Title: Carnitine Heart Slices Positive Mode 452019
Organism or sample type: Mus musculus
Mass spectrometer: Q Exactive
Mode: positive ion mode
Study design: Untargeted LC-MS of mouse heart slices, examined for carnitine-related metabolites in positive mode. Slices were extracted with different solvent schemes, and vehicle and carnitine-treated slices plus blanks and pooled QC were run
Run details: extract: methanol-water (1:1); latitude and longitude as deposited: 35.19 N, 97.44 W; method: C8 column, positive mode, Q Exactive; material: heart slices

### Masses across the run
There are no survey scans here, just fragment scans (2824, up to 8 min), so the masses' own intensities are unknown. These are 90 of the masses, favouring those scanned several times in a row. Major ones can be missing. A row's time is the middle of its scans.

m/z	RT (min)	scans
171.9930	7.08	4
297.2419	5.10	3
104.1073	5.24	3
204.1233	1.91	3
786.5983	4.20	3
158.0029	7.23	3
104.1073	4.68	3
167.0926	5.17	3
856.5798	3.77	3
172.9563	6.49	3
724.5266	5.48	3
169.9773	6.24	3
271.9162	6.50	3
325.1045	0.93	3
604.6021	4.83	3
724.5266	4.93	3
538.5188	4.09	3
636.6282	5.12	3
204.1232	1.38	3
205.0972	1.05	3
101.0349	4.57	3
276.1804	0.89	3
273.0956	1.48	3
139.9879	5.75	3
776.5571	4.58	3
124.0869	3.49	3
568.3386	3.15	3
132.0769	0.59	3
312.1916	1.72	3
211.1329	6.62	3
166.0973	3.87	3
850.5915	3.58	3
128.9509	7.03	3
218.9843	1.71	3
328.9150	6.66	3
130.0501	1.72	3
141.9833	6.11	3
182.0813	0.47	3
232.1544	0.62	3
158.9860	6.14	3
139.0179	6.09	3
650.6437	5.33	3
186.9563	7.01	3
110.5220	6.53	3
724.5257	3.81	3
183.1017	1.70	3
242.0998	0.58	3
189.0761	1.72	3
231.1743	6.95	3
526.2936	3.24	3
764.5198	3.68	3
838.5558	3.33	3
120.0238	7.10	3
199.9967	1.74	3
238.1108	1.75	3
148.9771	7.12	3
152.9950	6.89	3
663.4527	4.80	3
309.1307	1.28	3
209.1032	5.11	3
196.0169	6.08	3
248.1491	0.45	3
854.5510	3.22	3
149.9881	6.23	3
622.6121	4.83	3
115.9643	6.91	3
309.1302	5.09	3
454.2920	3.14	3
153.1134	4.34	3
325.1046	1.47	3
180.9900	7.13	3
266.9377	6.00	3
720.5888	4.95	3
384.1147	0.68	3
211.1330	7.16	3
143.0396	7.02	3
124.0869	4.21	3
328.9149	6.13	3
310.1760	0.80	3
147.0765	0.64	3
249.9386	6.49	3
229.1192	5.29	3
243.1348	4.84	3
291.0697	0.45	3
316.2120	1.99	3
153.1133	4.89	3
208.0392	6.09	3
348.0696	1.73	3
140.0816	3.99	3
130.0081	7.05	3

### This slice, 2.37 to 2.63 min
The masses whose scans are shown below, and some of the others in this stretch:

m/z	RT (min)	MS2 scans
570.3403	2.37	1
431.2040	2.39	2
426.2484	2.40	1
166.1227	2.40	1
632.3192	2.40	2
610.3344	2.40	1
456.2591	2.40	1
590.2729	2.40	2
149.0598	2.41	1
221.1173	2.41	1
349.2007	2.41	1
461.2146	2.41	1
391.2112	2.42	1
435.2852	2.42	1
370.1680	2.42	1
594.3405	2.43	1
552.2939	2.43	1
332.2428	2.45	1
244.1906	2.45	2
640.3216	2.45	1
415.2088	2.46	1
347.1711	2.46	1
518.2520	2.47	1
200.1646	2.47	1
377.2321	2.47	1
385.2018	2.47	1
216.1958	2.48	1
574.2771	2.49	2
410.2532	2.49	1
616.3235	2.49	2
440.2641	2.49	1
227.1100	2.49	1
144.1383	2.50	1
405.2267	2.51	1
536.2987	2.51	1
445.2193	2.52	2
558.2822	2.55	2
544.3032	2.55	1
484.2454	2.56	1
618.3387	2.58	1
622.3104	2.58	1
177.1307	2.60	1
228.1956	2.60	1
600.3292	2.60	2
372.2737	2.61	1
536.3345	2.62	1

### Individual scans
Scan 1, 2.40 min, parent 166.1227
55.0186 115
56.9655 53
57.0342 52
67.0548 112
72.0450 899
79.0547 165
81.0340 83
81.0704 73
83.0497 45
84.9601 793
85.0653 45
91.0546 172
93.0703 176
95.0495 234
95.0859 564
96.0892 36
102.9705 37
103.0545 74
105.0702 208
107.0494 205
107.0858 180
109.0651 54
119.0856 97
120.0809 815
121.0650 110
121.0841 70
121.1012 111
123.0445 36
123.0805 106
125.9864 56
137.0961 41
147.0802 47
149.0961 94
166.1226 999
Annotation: Best ion formula, uncertain: C10H16NO+. Estimated probability 0.65.

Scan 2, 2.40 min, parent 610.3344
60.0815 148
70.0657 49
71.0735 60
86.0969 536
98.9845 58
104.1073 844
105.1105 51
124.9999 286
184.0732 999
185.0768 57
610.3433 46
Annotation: Assigned product ions: 104.1073 C5H14NO+, 86.0969 C5H12N+. Ion C28H53NO11P+, likely [M+H]+ of C28H52NO11P; structure open. Estimated probability 0.92.
Ranked candidates for C28H52NO11P [M+H]+: CCCCCC(O)C=CC1OC(O)CC(O)C1CC=CCCCC(=O)OC(CO)COP(=O)([O-])OCC[N+](C)(C)C (in silico), p=20%; other, p=80%

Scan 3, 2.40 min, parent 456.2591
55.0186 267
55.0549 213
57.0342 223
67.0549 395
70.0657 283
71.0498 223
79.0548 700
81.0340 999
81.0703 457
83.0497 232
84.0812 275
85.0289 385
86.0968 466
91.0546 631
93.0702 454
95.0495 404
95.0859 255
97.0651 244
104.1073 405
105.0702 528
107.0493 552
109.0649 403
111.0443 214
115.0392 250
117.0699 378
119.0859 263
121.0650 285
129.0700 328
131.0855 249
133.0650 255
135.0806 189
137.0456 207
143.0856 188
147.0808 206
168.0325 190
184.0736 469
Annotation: Candidate ion formulas, none certain: C23H38NO8+ 0.78. Assuming C23H38NO8+: assigned product ions: 107.0493 C7H7O+, 91.0546 C7H7+, 81.0340 C5H5O+, 79.0548 C6H7+.

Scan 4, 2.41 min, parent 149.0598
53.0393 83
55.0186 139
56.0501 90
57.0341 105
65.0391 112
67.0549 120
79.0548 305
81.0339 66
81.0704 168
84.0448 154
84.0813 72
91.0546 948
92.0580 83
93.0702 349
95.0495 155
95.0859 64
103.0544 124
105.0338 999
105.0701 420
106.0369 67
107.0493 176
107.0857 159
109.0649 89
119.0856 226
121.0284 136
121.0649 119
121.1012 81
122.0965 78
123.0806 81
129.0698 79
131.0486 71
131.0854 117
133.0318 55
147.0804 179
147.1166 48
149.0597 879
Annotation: Fragment formulas: 107.0493 C7H7O+, 105.0701 C8H9+, 105.0338 C7H5O+, 93.0702 C7H9+, 91.0546 C7H7+, 79.0548 C6H7+. The ion is C9H9O2+. Estimated probability 1.00.

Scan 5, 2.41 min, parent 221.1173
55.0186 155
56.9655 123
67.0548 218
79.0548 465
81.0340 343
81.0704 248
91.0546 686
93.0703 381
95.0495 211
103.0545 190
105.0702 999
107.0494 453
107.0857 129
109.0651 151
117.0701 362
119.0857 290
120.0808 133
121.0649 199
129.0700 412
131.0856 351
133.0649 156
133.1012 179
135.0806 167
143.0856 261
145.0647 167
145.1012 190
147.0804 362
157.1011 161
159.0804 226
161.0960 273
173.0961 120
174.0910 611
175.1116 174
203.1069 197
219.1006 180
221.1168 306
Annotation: Losses from the precursor: H2O to 203.1069, CH2O2 to 175.1116, C2H4O2 to 161.0960, CH2O2 + H2O to 157.1011. Small ions: 129.0700 C10H9+, 107.0494 C7H7O+, 105.0702 C8H9+, 91.0546 C7H7+, 79.0548 C6H7+. Often a marker: 91.0546 (benzyl or tropylium); isomers are possible.

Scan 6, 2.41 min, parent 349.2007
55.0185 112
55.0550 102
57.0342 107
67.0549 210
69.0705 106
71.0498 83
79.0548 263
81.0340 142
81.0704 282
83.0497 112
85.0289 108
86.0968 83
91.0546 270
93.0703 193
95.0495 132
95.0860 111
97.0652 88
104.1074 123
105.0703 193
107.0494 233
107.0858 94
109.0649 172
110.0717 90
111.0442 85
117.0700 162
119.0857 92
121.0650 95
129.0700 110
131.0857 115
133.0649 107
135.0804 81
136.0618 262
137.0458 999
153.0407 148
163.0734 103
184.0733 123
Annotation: Assigned product ions: 137.0458 C4H9O5+, 107.0494 C7H7O+, 91.0546 C7H7+, 81.0704 C6H9+, 79.0548 C6H7+, 67.0549 C5H7+. The ion is C20H29O5+. Estimated probability 0.96.

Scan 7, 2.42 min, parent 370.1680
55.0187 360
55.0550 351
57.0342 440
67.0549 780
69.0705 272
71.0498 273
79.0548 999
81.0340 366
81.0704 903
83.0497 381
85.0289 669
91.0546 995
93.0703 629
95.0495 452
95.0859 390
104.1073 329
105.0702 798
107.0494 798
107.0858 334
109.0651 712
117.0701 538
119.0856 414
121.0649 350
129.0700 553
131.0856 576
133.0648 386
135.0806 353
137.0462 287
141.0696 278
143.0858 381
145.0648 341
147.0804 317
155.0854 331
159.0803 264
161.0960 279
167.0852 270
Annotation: Assigned product ions: 91.0546 C7H7+, 79.0548 C6H7+. Best ion formula, uncertain: C18H28NO5S+. Estimated probability 0.77.

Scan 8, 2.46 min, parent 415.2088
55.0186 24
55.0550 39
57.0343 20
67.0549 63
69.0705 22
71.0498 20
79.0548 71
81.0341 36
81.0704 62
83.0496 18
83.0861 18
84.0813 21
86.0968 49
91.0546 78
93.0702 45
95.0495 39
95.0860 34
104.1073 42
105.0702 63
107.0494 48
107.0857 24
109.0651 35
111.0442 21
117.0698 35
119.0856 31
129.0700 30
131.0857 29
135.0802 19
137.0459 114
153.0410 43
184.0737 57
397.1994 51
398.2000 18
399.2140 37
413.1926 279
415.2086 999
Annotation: Losses from the precursor: H2O to 397.1994. Small ions: 105.0702 C8H9+, 91.0546 C7H7+, 81.0704 C6H9+, 79.0548 C6H7+, 67.0549 C5H7+. Often a marker: 91.0546 (benzyl or tropylium); isomers are possible.

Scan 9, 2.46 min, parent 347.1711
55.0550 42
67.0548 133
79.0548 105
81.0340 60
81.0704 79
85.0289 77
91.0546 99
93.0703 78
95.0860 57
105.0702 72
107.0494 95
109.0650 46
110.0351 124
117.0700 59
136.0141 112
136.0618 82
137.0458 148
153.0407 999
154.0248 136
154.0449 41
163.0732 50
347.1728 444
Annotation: Candidate ion formulas, none certain: C17H23N4O4+ 0.48. Small ions: 110.0351 C4H4N3O+, 107.0494 C7H7O+, 91.0546 C7H7+, 79.0548 C6H7+, 67.0548 C5H7+.

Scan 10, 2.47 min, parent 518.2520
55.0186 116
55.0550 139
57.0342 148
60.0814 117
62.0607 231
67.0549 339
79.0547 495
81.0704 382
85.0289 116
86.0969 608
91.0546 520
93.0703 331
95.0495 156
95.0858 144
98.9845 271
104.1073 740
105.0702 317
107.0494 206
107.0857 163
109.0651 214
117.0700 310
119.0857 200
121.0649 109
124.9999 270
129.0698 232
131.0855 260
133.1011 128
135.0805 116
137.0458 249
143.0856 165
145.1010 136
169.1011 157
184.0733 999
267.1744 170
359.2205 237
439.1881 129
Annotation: Candidate ion formulas, none certain: C24H41NO9P+ 0.24. Small ions: 104.1073 C5H14NO+, 91.0546 C7H7+, 86.0969 C5H12N+, 81.0704 C6H9+, 79.0547 C6H7+. Often a marker: 104.1073 (choline), 91.0546 (benzyl or tropylium); isomers are possible.

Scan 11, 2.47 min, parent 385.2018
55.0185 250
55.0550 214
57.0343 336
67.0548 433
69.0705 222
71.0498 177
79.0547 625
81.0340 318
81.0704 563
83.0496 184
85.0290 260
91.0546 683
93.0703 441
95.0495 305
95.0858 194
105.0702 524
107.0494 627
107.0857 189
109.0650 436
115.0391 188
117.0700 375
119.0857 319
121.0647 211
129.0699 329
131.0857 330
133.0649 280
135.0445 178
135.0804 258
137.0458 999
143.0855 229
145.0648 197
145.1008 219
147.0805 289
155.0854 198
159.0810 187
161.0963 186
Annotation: Candidate ion formulas, none certain: C24H25N4O+ 0.34. Small ions: 107.0494 C7H7O+, 105.0702 C8H9+, 91.0546 C7H7+, 81.0704 C6H9+, 79.0547 C6H7+. Often a marker: 91.0546 (benzyl or tropylium); isomers are possible.

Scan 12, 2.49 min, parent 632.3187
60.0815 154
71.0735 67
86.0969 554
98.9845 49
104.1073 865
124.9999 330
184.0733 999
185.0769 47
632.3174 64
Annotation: Candidate ion formulas, none certain: C35H47NNaO8+ 0.25. Small ions: 104.1073 C5H14NO+, 86.0969 C5H12N+, 60.0815 C3H10N+. Often a marker: 104.1073 (choline); isomers are possible.

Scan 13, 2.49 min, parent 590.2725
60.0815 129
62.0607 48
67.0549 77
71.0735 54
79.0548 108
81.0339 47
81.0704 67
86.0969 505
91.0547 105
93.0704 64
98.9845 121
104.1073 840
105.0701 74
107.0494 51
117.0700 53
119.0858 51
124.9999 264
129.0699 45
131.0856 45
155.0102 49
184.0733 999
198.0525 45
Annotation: Candidate ion formulas, none certain: C27H45NO11P+ 0.12. Small ions: 104.1073 C5H14NO+, 91.0547 C7H7+, 86.0969 C5H12N+, 79.0548 C6H7+, 60.0815 C3H10N+. Often a marker: 104.1073 (choline); isomers are possible.

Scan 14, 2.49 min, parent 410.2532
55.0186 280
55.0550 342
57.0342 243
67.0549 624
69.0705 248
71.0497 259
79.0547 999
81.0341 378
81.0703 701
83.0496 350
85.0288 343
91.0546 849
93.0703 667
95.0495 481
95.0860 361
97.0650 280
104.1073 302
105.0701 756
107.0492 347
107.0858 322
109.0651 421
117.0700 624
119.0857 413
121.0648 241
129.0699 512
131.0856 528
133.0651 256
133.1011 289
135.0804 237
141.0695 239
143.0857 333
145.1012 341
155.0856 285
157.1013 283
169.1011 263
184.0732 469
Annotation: Candidate ion formulas, none certain: C22H36NO6+ 0.87. Small ions: 105.0701 C8H9+, 93.0703 C7H9+, 91.0546 C7H7+, 81.0703 C6H9+, 79.0547 C6H7+. Often a marker: 91.0546 (benzyl or tropylium); isomers are possible.

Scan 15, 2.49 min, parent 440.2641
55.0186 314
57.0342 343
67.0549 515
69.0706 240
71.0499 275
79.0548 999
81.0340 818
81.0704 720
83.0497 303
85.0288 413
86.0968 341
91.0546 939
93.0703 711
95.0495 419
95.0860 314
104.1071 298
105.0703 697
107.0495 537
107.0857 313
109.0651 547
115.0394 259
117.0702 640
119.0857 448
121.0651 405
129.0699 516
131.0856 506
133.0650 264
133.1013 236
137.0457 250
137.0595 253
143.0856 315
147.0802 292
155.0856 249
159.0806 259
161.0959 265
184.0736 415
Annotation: Candidate ion formulas, none certain: C23H38NO7+ 0.81. Small ions: 93.0703 C7H9+, 91.0546 C7H7+, 81.0704 C6H9+, 81.0340 C5H5O+, 79.0548 C6H7+. Often a marker: 91.0546 (benzyl or tropylium); isomers are possible.

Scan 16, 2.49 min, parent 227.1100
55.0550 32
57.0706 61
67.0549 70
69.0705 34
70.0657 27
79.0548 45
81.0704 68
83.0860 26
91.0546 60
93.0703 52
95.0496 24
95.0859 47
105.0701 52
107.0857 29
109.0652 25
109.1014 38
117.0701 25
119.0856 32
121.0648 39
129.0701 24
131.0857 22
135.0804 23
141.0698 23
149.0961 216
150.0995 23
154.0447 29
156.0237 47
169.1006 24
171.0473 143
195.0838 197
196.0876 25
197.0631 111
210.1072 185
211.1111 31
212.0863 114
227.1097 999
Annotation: Losses from the precursor: CH4O to 195.0838, C4H8 to 171.0473. Small ions: 105.0701 C8H9+, 91.0546 C7H7+, 81.0704 C6H9+, 67.0549 C5H7+, 57.0706 C4H9+. Often a marker: 91.0546 (benzyl or tropylium); isomers are possible.

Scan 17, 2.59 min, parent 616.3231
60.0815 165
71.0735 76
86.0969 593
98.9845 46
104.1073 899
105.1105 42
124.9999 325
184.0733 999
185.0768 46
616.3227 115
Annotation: A weak lead: LPC 22:6;O3, C30H50NO10P, [M+H]+. Estimated probability 0.67.

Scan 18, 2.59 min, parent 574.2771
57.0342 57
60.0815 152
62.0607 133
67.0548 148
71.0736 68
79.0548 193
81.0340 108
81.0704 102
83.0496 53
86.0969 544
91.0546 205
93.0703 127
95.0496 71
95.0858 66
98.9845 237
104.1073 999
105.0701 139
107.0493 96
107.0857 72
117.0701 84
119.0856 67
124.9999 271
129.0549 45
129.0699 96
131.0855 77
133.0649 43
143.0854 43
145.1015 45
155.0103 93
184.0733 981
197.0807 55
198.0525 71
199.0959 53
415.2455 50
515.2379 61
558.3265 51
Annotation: Candidate ion formulas, none certain: C27H45NO10P+ 0.31. Small ions: 104.1073 C5H14NO+, 91.0546 C7H7+, 86.0969 C5H12N+, 79.0548 C6H7+, 60.0815 C3H10N+. Often a marker: 104.1073 (choline), 91.0546 (benzyl or tropylium); isomers are possible.

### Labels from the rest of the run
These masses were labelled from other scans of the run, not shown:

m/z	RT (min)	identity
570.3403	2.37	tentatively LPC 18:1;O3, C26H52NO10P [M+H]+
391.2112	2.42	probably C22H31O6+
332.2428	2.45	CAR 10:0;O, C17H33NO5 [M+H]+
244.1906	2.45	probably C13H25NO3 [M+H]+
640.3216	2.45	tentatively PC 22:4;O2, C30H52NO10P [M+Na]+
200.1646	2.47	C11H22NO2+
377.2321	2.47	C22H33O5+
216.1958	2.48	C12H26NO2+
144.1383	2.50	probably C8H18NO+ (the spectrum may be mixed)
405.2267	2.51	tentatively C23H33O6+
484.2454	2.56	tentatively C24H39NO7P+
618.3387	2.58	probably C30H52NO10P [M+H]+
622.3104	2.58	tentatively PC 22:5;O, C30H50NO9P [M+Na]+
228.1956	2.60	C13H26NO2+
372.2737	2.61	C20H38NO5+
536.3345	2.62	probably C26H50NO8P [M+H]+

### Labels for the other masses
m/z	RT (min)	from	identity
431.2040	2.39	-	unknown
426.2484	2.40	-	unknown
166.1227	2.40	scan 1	tentatively C10H16NO+
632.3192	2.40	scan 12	unknown
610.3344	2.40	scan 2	probably C28H52NO11P [M+H]+
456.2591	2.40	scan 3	unknown
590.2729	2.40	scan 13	unknown
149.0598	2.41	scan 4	C9H9O2+
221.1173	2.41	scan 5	unknown
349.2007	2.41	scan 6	C20H29O5+
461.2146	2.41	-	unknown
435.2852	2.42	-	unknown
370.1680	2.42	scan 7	tentatively C18H28NO5S+
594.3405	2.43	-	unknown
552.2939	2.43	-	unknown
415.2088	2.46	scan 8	unknown
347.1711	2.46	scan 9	unknown
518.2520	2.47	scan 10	unknown
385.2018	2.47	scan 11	unknown
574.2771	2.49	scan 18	unknown
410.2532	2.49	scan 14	unknown
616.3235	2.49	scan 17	tentatively LPC 22:6;O3, C30H50NO10P [M+H]+
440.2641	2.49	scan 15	unknown
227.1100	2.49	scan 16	unknown
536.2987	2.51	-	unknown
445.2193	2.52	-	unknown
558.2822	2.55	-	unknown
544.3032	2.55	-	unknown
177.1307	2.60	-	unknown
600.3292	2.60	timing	probably [M+H]+ of the molecule that gives 622.3104 (tentatively PC 22:5;O)

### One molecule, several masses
- At 2.58 min, 2 masses probably come from one molecule, tentatively PC 22:5;O (C30H50NO9P): 622.3104 [M+Na]+ and 600.3292 [M+H]+.